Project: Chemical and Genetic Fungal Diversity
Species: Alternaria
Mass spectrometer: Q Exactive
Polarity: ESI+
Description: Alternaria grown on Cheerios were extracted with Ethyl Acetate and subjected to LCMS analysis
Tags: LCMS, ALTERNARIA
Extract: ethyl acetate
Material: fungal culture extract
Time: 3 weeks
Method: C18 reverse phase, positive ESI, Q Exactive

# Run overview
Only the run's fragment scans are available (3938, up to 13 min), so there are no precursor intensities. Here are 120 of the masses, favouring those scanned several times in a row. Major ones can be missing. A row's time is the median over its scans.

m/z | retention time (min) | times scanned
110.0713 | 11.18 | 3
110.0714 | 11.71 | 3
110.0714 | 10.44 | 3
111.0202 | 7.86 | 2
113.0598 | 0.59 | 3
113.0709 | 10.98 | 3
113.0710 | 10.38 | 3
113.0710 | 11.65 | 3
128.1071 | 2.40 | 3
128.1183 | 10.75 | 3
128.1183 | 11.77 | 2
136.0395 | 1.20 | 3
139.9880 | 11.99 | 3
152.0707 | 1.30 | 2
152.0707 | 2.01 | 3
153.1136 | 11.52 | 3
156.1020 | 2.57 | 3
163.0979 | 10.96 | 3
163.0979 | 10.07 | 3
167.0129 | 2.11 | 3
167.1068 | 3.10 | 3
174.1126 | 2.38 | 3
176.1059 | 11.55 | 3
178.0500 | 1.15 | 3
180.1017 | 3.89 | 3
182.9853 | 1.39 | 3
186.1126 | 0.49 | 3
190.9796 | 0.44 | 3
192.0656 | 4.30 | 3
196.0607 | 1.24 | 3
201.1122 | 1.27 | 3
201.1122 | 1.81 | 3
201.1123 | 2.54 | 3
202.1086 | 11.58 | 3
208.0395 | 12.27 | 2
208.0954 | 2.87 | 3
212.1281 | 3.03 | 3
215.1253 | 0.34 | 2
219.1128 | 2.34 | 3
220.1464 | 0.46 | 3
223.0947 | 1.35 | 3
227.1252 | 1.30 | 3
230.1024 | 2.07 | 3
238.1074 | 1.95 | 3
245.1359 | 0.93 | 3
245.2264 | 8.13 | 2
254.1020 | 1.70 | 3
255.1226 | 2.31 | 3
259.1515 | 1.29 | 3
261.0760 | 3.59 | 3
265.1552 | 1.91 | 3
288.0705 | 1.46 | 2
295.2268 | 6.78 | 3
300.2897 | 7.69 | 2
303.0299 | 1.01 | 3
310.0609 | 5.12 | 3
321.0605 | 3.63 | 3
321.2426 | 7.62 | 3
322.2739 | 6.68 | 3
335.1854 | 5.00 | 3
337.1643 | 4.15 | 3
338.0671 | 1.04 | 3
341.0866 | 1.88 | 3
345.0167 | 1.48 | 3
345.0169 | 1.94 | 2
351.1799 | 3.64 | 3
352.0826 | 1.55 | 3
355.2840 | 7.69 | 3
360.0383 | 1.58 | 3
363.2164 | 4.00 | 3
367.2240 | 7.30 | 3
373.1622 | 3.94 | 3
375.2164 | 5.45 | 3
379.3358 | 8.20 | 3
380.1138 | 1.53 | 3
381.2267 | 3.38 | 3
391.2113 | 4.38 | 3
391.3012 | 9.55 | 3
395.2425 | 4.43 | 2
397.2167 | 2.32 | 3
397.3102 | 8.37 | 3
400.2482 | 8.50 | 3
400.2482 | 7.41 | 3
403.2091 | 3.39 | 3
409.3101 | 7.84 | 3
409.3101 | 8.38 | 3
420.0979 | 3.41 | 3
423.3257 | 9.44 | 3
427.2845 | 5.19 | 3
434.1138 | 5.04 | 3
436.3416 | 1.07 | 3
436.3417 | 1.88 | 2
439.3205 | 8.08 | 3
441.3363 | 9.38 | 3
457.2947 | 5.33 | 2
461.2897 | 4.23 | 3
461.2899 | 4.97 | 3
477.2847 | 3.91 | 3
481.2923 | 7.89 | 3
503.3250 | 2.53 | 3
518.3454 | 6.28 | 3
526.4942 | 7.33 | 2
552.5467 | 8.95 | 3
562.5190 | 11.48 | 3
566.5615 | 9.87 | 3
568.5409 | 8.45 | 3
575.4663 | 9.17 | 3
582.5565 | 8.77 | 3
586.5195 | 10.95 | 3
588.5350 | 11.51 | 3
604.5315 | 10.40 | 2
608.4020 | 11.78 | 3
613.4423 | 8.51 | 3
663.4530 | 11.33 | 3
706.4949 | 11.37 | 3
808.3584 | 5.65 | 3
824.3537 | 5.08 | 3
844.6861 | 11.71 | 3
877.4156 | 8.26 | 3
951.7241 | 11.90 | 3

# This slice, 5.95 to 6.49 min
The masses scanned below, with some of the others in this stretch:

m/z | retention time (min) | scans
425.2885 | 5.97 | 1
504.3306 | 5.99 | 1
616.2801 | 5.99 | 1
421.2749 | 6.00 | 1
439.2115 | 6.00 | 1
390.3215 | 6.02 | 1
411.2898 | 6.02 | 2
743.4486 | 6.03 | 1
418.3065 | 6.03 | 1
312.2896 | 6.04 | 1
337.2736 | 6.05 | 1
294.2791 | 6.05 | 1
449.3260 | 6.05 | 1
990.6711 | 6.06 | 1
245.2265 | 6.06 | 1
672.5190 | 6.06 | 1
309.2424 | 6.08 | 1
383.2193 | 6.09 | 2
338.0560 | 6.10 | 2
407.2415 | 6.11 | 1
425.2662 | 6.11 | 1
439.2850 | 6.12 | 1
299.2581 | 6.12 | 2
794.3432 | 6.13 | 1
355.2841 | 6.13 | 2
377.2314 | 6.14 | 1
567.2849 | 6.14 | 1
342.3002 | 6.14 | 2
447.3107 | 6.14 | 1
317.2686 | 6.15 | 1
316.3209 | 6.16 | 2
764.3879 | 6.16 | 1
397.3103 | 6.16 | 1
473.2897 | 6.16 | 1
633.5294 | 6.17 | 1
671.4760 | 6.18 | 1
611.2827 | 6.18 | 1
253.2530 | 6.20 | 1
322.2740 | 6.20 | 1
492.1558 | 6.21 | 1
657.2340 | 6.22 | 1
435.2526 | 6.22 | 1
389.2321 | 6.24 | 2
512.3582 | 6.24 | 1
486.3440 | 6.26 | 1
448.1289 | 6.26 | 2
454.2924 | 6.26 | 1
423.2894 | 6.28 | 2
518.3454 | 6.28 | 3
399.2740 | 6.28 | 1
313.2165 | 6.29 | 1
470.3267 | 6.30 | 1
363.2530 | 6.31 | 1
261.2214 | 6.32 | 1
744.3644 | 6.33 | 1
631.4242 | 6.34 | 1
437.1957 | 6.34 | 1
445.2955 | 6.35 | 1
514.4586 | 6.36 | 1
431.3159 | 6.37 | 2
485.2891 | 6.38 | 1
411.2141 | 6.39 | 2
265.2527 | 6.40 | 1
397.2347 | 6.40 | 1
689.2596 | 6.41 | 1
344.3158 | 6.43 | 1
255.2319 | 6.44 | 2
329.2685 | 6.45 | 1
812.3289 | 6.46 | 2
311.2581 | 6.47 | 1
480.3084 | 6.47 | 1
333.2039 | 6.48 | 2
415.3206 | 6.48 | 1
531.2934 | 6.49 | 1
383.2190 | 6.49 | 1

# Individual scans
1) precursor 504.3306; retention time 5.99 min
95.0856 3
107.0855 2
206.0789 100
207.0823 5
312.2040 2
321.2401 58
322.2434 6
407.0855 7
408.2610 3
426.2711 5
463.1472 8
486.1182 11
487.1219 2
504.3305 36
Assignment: Ion formula probably C27H47NNaO6+. Another ion of the same compound would help confirm this. (p = 0.56).
Peak assignments: 504.3305: precursor; 321.2401: C18H34NaO3+ loss of C9H13NO3; 206.0789: C9H13NNaO3+

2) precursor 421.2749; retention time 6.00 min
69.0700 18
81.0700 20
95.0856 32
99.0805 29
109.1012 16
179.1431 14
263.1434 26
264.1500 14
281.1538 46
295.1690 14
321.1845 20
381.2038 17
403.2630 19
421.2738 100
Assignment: Candidate ion formulas, none certain: C28H37O3+, score 0.78. Under C28H37O3+: peaks explained: 403.2630 C28H35O2+, 321.1845 C22H25O2+, 295.1690 C20H23O2+, 281.1538 C19H21O2+, 263.1434 C19H19O+, 179.1431 C12H19O+, 109.1012 C8H13+, 99.0805 C6H11O+, 95.0856 C7H11+, 81.0700 C6H9+, 69.0700 C5H9+.

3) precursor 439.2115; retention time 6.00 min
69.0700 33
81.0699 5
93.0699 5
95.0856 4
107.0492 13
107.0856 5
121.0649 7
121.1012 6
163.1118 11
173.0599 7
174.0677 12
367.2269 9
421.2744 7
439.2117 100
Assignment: Ion C26H31O6+, likely [M+H]+ of C26H30O6; structure open. (p = 0.89).
Peak assignments: 439.2117: precursor; 367.2269: C24H31O3+ loss of C2O3; 174.0677: C11H10O2+•; 173.0599: C11H9O2+; 163.1118: C11H15O+; 121.0649: C8H9O+; 107.0856: C8H11+; 107.0492: C7H7O+; 95.0856: C7H11+; 93.0699: C7H9+; 81.0699: C6H9+; 69.0700: C5H9+
Ranked candidates for C26H30O6 [M+H]+: CCC(C)C=CC=CC=CC(=O)C=C(O)C1=C2CC3=C(COC(C)C3)C(=O)C2(C)OC1=O (in silico) 10%; other 90%

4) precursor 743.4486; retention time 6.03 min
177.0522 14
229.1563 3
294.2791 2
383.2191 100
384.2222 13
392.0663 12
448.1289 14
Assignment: Ion formula probably C44H64NaO8+. (p = 0.81).
Peak assignments: 383.2191: C22H32NaO4+; 177.0522: C8H10NaO3+

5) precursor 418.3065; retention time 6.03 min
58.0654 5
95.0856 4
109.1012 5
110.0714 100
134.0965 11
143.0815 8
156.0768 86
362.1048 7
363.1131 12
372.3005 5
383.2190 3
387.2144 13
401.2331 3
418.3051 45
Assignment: Ion C24H40N3O3+, likely [M+H]+ of C24H39N3O3; structure open. (p = 0.94). Class: Carboxylic acids and derivatives.
Peak assignments: 418.3051: precursor; 372.3005: C23H38N3O+ loss of CH2O2; 156.0768: C6H10N3O2+; 143.0815: C6H11N2O2+; 134.0965: C9H12N+; 110.0714: C5H8N3+; 109.1012: C8H13+; 58.0654: C3H8N+

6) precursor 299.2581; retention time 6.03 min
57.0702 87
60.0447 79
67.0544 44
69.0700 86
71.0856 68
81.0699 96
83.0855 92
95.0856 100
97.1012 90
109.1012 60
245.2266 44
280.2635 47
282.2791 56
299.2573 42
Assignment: Ion C18H35O3+, likely [M+H]+ of C18H34O3; structure open. (p = 0.83). Class: Fatty Acyls.
Peak assignments: 299.2573: precursor; 245.2266: C18H29+ loss of 3 H2O; 109.1012: C8H13+ loss of C10H22O3; 97.1012: C7H13+; 95.0856: C7H11+; 83.0855: C6H11+; 81.0699: C6H9+; 71.0856: C5H11+; 69.0700: C5H9+; 67.0544: C5H7+; 57.0702: C4H9+
Ranked candidates for C18H34O3 [M+H]+: 9-Oxooctadecanoic acid, CCCCCCCCCC(=O)CCCCCCCC(=O)O 46%; 10-Oxooctadecanoic acid, CCCCCCCCC(=O)CCCCCCCCC(=O)O 5%; FA 18:1+1O, CCCCCCCCC1OC1CCCCCCCC(=O)O 4%; other 45%

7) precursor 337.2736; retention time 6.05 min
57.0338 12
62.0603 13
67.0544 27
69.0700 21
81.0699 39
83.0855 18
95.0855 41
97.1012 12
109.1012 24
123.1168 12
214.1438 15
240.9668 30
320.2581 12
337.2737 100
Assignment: Tentatively the lipid MG 18:2 (C21H38O4, [M+H-H2O]+). (p = 0.63).
Peak assignments: 337.2737: precursor; 123.1168: C9H15+; 109.1012: C8H13+; 97.1012: C7H13+; 95.0855: C7H11+; 83.0855: C6H11+; 81.0699: C6H9+; 69.0700: C5H9+; 67.0544: C5H7+; 57.0338: C3H5O+

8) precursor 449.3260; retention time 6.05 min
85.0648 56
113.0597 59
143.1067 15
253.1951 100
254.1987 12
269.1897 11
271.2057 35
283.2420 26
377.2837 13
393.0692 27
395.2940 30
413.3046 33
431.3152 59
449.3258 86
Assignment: Ion formula probably C27H45O5+. (p = 0.59).
Peak assignments: 449.3258: precursor; 431.3152: C27H43O4+ loss of H2O; 413.3046: C27H41O3+ loss of 2 H2O; 395.2940: C27H39O2+ loss of 3 H2O; 377.2837: C27H37O+; 283.2420: C21H31+ loss of C6H14O5; 271.2057: C19H27O+ loss of C8H18O4; 143.1067: C8H15O2+; 113.0597: C6H9O2+; 85.0648: C5H9O+

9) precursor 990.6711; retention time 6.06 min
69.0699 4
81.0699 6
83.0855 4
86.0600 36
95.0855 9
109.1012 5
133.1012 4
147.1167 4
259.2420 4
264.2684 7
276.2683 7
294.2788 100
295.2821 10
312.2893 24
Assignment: Fragments with one fitting formula: 109.1012 C8H13+, 95.0855 C7H11+, 86.0600 C4H8NO+, 81.0699 C6H9+.

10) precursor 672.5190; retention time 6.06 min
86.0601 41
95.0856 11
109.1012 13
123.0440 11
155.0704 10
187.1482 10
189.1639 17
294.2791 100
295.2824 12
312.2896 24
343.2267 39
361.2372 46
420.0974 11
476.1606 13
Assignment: Candidate ion formulas, none certain: C41H70NO6+, score 0.67. Under C41H70NO6+: fragments: 361.2372 C22H33O4+, 343.2267 C22H31O3+, 312.2896 C19H38NO2+, 294.2791 C19H36NO+, 189.1639 C14H21+, 187.1482 C14H19+, 155.0704 C8H11O3+, 123.0440 C7H7O2+, 109.1012 C8H13+, 95.0856 C7H11+.

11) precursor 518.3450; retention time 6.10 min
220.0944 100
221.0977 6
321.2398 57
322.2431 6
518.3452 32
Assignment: Ion formula probably C28H49NNaO6+. (p = 0.63).
Peak assignments: 518.3452: precursor; 321.2398: C18H34NaO3+ loss of C10H15NO3; 220.0944: C10H15NNaO3+

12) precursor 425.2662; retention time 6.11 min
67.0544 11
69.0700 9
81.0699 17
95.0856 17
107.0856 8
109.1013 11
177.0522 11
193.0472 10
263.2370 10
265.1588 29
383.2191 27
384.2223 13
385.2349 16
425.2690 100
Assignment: Mass differences fit C3H6 to 383.2191. Fragments with one fitting formula: 109.1013 C8H13+, 107.0856 C8H11+, 95.0856 C7H11+, 81.0699 C6H9+, 69.0700 C5H9+, 67.0544 C5H7+. Candidate ion formulas, none certain: C22H37N2O6+, score 0.10; C25H38NaO4+, score 0.09.

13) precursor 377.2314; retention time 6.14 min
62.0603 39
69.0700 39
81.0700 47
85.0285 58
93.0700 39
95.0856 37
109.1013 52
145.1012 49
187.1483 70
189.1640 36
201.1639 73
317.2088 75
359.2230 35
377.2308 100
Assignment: Ion formula probably C20H34NaO5+. Another ion of the same compound would help confirm this. (p = 0.69).
Peak assignments: 377.2308: precursor; 317.2088: C18H30NaO3+ loss of C2H4O2; 201.1639: C15H21+; 189.1640: C14H21+ loss of C6H13NaO5; 187.1483: C14H19+; 145.1012: C11H13+; 109.1013: C8H13+; 95.0856: C7H11+; 93.0700: C7H9+; 85.0285: C4H5O2+; 81.0700: C6H9+; 69.0700: C5H9+

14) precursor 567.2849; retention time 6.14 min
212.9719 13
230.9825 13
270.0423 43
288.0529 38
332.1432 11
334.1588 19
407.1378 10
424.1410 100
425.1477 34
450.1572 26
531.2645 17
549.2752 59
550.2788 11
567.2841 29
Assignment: Mass differences fit H2O to 549.2752, 2 H2O to 531.2645. Candidate ion formulas, none certain: C27H43N4O7S+, score 0.35.

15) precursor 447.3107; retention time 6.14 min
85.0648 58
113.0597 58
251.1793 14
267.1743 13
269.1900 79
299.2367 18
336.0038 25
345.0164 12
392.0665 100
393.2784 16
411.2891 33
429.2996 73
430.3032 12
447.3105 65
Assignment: Ion formula C27H43O5+; adduct and structure open. (p = 1.00). Class: Steroids and steroid derivatives.
Peak assignments: 447.3105: precursor; 429.2996: C27H41O4+ loss of H2O; 411.2891: C27H39O3+ loss of 2 H2O; 393.2784: C27H37O2+ loss of 3 H2O; 299.2367: C21H31O+ loss of C6H12O4; 269.1900: C19H25O+ loss of C8H18O4; 113.0597: C6H9O2+; 85.0648: C5H9O+

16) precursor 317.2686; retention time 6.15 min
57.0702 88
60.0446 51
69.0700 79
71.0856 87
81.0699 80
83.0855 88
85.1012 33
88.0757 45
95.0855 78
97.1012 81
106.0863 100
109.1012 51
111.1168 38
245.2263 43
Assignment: Fragments with one fitting formula: 111.1168 C8H15+, 109.1012 C8H13+, 106.0863 C4H12NO2+, 97.1012 C7H13+, 95.0855 C7H11+, 88.0757 C4H10NO+, 85.1012 C6H13+, 83.0855 C6H11+, 81.0699 C6H9+, 71.0856 C5H11+, 69.0700 C5H9+, 60.0446 C2H6NO+, 57.0702 C4H9+.

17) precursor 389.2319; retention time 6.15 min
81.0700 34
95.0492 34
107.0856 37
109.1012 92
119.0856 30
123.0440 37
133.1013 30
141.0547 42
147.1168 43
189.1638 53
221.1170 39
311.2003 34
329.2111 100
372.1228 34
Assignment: Ion C23H33O5+, likely [M+H]+ of C23H32O5; structure open. (p = 0.87). Class: Prenol lipids.
Peak assignments: 329.2111: C21H29O3+ loss of C2H4O2; 311.2003: C21H27O2+ loss of C2H6O3; 221.1170: C13H17O3+ loss of C10H16O2; 189.1638: C14H21+; 147.1168: C11H15+; 141.0547: C7H9O3+; 133.1013: C10H13+; 123.0440: C7H7O2+; 119.0856: C9H11+; 109.1012: C8H13+; 107.0856: C8H11+; 95.0492: C6H7O+; 81.0700: C6H9+
Ranked candidates for C23H32O5 [M+H]+: Tricycloalternarene b, CC(=O)OCC(C)=CCCC(C)C1=CCC2(C)OC3=C(CC12)C(=O)C(O)CC3 11%; CC(=O)OC(C)(C)C=CCC(C)C1=CCC2(C)OC3=C(CC12)C(=O)C(O)CC3 (in silico) 4%; CC(=O)OCC(C)=CCCC(C)C1=CCC2(C)OC3=C(CC12)C(=O)CCC3O (in silico) 4%; other 81%

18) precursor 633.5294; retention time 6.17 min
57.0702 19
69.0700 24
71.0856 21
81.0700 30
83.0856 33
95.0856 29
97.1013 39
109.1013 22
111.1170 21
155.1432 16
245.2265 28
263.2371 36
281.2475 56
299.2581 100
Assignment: Ion formula C36H73O8+; adduct and structure open. (p = 0.99). Class: Fatty Acyls.
Peak assignments: 299.2581: C18H35O3+; 281.2475: C18H33O2+; 263.2371: C18H31O+; 245.2265: C18H29+; 155.1432: C10H19O+; 111.1170: C8H15+; 109.1013: C8H13+; 97.1013: C7H13+; 95.0856: C7H11+; 83.0856: C6H11+; 81.0700: C6H9+; 71.0856: C5H11+; 69.0700: C5H9+; 57.0702: C4H9+

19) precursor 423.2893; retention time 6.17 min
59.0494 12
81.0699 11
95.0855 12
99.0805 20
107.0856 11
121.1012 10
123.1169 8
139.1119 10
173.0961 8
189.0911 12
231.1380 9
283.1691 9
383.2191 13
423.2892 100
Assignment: Ion formula probably C28H39O3+. (p = 0.83).
Peak assignments: 423.2892: precursor; 283.1691: C19H23O2+ loss of C9H16O; 231.1380: C15H19O2+ loss of C13H20O; 189.0911: C12H13O2+; 173.0961: C12H13O+; 139.1119: C9H15O+; 123.1169: C9H15+; 107.0856: C8H11+; 99.0805: C6H11O+; 95.0855: C7H11+; 81.0699: C6H9+; 59.0494: C3H7O+

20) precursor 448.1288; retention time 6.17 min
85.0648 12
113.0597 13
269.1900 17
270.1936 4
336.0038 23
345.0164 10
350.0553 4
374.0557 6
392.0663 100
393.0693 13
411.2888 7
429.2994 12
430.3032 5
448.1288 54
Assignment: Likely metal adduct ion. (p = 0.50)

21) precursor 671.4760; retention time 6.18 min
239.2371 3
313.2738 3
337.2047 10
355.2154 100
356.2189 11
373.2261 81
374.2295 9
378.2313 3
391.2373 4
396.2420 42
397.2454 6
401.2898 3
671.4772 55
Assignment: Candidate ion formulas, none certain: C36H68N2O7P+, score 0.23.

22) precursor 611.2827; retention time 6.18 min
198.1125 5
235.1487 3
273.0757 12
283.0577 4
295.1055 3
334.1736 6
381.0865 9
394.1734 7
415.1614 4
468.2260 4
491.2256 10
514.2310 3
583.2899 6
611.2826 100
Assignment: Ion formula probably C33H40N4NaO6+. Another ion of the same compound would help confirm this. (p = 0.66).
Peak assignments: 611.2826: precursor; 583.2899: C32H40N4NaO5+ loss of CO; 514.2310: C28H33N3NaO5+ loss of C5H7NO; 491.2256: C25H32N4NaO5+ loss of C8H8O; 468.2260: C27H31N3NaO3+ loss of C6H9NO3; 394.1734: C20H25N3NaO4+; 334.1736: C15H25N3NaO4+; 295.1055: C15H16N2NaO3+; 283.0577: C14H12NaO5+; 235.1487: C18H19+; 198.1125: C10H16NO3+

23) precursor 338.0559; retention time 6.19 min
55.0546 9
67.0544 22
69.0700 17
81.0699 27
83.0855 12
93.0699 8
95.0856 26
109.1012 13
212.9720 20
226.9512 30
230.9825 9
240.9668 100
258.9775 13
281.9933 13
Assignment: Likely inorganic or metal-containing ion. A better scan would help confirm this. (p = 0.78)

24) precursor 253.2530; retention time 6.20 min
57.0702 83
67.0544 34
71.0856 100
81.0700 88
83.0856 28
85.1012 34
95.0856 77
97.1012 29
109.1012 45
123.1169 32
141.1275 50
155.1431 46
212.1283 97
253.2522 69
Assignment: Ion formula C17H33O+; adduct and structure open. (p = 1.00).
Peak assignments: 253.2522: precursor; 155.1431: C10H19O+ loss of C7H14; 141.1275: C9H17O+ loss of C8H16; 123.1169: C9H15+ loss of C8H18O; 109.1012: C8H13+ loss of C9H20O; 97.1012: C7H13+ loss of C10H20O; 95.0856: C7H11+ loss of C10H22O; 85.1012: C6H13+ loss of C11H20O; 83.0856: C6H11+ loss of C11H22O; 81.0700: C6H9+ loss of C11H24O; 71.0856: C5H11+ loss of C12H22O; 67.0544: C5H7+ loss of C12H26O; 57.0702: C4H9+ loss of C13H24O

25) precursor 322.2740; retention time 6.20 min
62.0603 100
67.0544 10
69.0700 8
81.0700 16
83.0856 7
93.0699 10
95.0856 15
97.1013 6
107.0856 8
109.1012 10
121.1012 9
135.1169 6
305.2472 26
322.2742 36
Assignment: Tentatively the lipid NAE 18:3 (C20H35NO2, [M+H]+). (p = 0.95).
Peak assignments: 322.2742: precursor; 305.2472: C20H33O2+ loss of NH3; 135.1169: C10H15+ loss of C10H21NO2; 109.1012: C8H13+; 107.0856: C8H11+; 97.1013: C7H13+; 95.0856: C7H11+; 93.0699: C7H9+; 83.0856: C6H11+; 81.0700: C6H9+; 69.0700: C5H9+; 67.0544: C5H7+; 62.0603: C2H8NO+

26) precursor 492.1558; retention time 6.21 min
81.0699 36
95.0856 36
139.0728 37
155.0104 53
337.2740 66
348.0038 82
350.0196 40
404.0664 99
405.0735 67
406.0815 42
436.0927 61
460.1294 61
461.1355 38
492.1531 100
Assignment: Mass differences fit CH4O to 460.1294, C4H8 to 436.0927. Fragments with one fitting formula: 95.0856 C7H11+, 81.0699 C6H9+.

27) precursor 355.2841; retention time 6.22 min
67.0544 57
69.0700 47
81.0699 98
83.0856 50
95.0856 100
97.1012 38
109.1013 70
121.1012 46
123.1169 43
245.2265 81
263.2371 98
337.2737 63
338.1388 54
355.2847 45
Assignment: Ion C21H39O4+, likely [M+H]+ of C21H38O4; structure open. (p = 0.97).
Peak assignments: 355.2847: precursor; 337.2737: C21H37O3+ loss of H2O; 263.2371: C18H31O+ loss of C3H8O3; 245.2265: C18H29+; 123.1169: C9H15+; 109.1013: C8H13+; 97.1012: C7H13+; 95.0856: C7H11+; 83.0856: C6H11+; 81.0699: C6H9+; 69.0700: C5H9+; 67.0544: C5H7+

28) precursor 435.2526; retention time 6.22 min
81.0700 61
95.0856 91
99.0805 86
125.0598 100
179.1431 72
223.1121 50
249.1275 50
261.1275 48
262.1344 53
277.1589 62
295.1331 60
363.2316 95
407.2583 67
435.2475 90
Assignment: Mass differences fit CO to 407.2583. Candidate ion formulas, none certain: C28H35O4+, score 0.88; C20H39N2O6S+, score 0.11. Under C28H35O4+: fragments: 407.2583 C27H35O3+, 363.2316 C25H31O2+, 295.1331 C19H19O3+, 277.1589 C20H21O+, 261.1275 C19H17O+, 249.1275 C18H17O+, 223.1121 C16H15O+, 179.1431 C12H19O+, 125.0598 C7H9O2+, 99.0805 C6H11O+, 95.0856 C7H11+, 81.0700 C6H9+.

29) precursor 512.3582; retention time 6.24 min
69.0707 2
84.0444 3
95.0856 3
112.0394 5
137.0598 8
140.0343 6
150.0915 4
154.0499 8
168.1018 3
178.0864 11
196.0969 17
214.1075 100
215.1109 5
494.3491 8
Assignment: Ion C28H50NO7+, likely [M+H]+ of C28H49NO7; structure open. (p = 0.74).
Peak assignments: 494.3491: C28H48NO6+ loss of H2O; 214.1075: C10H16NO4+; 196.0969: C10H14NO3+; 178.0864: C10H12NO2+; 154.0499: C7H8NO3+; 140.0343: C6H6NO3+; 137.0598: C8H9O2+; 112.0394: C5H6NO2+

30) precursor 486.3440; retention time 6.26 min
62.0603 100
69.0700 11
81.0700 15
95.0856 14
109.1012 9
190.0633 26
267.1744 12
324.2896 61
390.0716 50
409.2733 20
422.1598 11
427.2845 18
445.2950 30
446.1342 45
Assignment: Ion formula probably C26H48NO7+. (p = 0.51).
Peak assignments: 324.2896: C20H38NO2+ loss of C6H10O5; 267.1744: C19H23O+; 190.0633: C11H10O3+•; 109.1012: C8H13+; 95.0856: C7H11+; 81.0700: C6H9+; 69.0700: C5H9+; 62.0603: C2H8NO+
Ranked candidates for C26H47NO7 [M+H]+: CCCCCC=CCC=CCCCCCCCC(=O)NCCOC1OC(CO)C(O)C(O)C1O (in silico) 7%; CCCCCC=CCC=CCCCCCCCC(=O)N(CCO)C1OC(CO)C(O)C(O)C1O (in silico) 5%; other 88%

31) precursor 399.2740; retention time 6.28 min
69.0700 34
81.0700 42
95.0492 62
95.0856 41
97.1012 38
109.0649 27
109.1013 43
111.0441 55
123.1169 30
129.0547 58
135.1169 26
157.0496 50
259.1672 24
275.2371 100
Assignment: Ion C22H39O6+, likely [M+H]+ of C22H38O6; structure open. (p = 0.77).
Peak assignments: 275.2371: C19H31O+ loss of C3H8O5; 157.0496: C7H9O4+; 135.1169: C10H15+; 129.0547: C6H9O3+; 123.1169: C9H15+; 111.0441: C6H7O2+; 109.1013: C8H13+; 109.0649: C7H9O+; 97.1012: C7H13+; 95.0856: C7H11+; 95.0492: C6H7O+; 81.0700: C6H9+; 69.0700: C5H9+

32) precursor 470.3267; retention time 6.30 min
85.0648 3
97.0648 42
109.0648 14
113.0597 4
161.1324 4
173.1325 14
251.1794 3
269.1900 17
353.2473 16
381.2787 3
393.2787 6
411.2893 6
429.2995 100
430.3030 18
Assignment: Ion formula probably C29H44NO4+. Another ion of the same compound would help confirm this. (p = 0.72).
Peak assignments: 429.2995: C27H41O4+ loss of C2H3N; 411.2893: C27H39O3+ loss of C2H5NO; 393.2787: C27H37O2+ loss of C2H7NO2; 353.2473: C24H33O2+ loss of C5H11NO2; 269.1900: C19H25O+; 173.1325: C13H17+; 109.0648: C7H9O+; 97.0648: C6H9O+

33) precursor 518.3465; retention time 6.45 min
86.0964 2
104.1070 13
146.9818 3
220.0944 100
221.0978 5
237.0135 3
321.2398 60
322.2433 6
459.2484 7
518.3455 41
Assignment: Ion formula probably C28H49NNaO6+. (p = 0.63).
Peak assignments: 518.3455: precursor; 321.2398: C18H34NaO3+ loss of C10H15NO3; 220.0944: C10H15NNaO3+; 104.1070: C5H14NO+

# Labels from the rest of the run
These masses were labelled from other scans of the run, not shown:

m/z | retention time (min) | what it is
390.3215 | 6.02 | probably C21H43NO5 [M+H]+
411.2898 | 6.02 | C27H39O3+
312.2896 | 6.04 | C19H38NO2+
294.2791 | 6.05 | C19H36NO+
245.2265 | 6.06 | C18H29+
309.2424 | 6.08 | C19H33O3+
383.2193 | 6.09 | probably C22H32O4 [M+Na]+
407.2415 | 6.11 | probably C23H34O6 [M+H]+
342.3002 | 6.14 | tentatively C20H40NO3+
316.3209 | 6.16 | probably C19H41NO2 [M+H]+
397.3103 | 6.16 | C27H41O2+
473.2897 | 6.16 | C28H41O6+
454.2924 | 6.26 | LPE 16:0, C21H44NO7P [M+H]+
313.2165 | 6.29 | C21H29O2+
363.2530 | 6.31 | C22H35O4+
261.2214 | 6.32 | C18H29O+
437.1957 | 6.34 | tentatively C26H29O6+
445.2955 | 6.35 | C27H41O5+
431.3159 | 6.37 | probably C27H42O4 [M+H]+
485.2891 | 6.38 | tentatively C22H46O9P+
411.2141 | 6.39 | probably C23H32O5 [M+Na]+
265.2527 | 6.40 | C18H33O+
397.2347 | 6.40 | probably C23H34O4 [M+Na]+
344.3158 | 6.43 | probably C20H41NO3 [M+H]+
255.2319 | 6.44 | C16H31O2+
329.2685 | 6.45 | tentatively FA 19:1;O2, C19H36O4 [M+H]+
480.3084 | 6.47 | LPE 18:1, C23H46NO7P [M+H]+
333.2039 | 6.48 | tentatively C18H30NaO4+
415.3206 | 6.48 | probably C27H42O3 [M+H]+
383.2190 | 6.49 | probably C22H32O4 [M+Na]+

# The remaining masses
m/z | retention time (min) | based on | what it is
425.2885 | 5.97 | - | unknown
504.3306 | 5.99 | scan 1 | tentatively C27H47NNaO6+
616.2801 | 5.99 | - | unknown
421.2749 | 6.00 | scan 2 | unknown
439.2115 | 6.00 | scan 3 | probably C26H30O6 [M+H]+
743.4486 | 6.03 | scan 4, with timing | probably [2M+Na]+ of the molecule that gives 383.2193 (C22H32O4)
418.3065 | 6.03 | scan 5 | probably C24H39N3O3 [M+H]+
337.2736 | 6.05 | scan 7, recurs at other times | tentatively MG 18:2, C21H38O4 [M+H-H2O]+ (perhaps background, or a peak's tail)
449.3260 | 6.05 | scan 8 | tentatively C27H45O5+
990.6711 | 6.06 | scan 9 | unknown
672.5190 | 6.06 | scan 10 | unknown
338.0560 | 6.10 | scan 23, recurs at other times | probably an inorganic or metal-containing ion (perhaps background, or a peak's tail)
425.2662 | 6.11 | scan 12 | unknown
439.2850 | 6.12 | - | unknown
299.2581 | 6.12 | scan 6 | probably C18H34O3 [M+H]+
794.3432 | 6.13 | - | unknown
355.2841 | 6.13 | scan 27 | probably C21H38O4 [M+H]+
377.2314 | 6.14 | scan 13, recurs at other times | tentatively C20H34NaO5+ (perhaps background, or a peak's tail)
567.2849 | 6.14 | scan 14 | unknown
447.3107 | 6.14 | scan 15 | C27H43O5+
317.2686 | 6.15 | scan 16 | unknown
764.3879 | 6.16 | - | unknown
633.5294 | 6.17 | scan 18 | C36H73O8+
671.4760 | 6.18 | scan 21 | unknown
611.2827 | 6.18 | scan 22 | tentatively C33H40N4NaO6+
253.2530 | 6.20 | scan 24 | C17H33O+
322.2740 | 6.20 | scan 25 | tentatively NAE 18:3, C20H35NO2 [M+H]+
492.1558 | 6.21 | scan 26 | unknown
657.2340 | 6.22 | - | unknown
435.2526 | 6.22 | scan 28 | unknown
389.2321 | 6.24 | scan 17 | probably C23H32O5 [M+H]+
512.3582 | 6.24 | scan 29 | probably C28H49NO7 [M+H]+
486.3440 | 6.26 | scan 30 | tentatively C26H48NO7+
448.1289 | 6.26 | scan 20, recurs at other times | probably a metal adduct ion (perhaps background, or a peak's tail)
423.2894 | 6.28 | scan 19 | tentatively C28H39O3+
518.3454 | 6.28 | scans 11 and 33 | tentatively C28H49NNaO6+
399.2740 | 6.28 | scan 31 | probably C22H38O6 [M+H]+
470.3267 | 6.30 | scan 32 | tentatively C29H44NO4+
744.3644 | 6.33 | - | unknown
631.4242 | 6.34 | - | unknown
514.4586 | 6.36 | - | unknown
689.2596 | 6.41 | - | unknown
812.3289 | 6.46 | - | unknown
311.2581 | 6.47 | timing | probably [M+H-H2O]+ of the molecule that gives 329.2685 (tentatively FA 19:1;O2)
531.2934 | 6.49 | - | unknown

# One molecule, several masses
- At 6.09 min, 2 masses probably come from one molecule, C22H32O4: 383.2193 [M+Na]+ and 743.4486 [2M+Na]+.
- At 6.45 min, 2 masses probably come from one molecule, tentatively FA 19:1;O2 (C19H36O4): 329.2685 [M+H]+ and 311.2581 [M+H-H2O]+.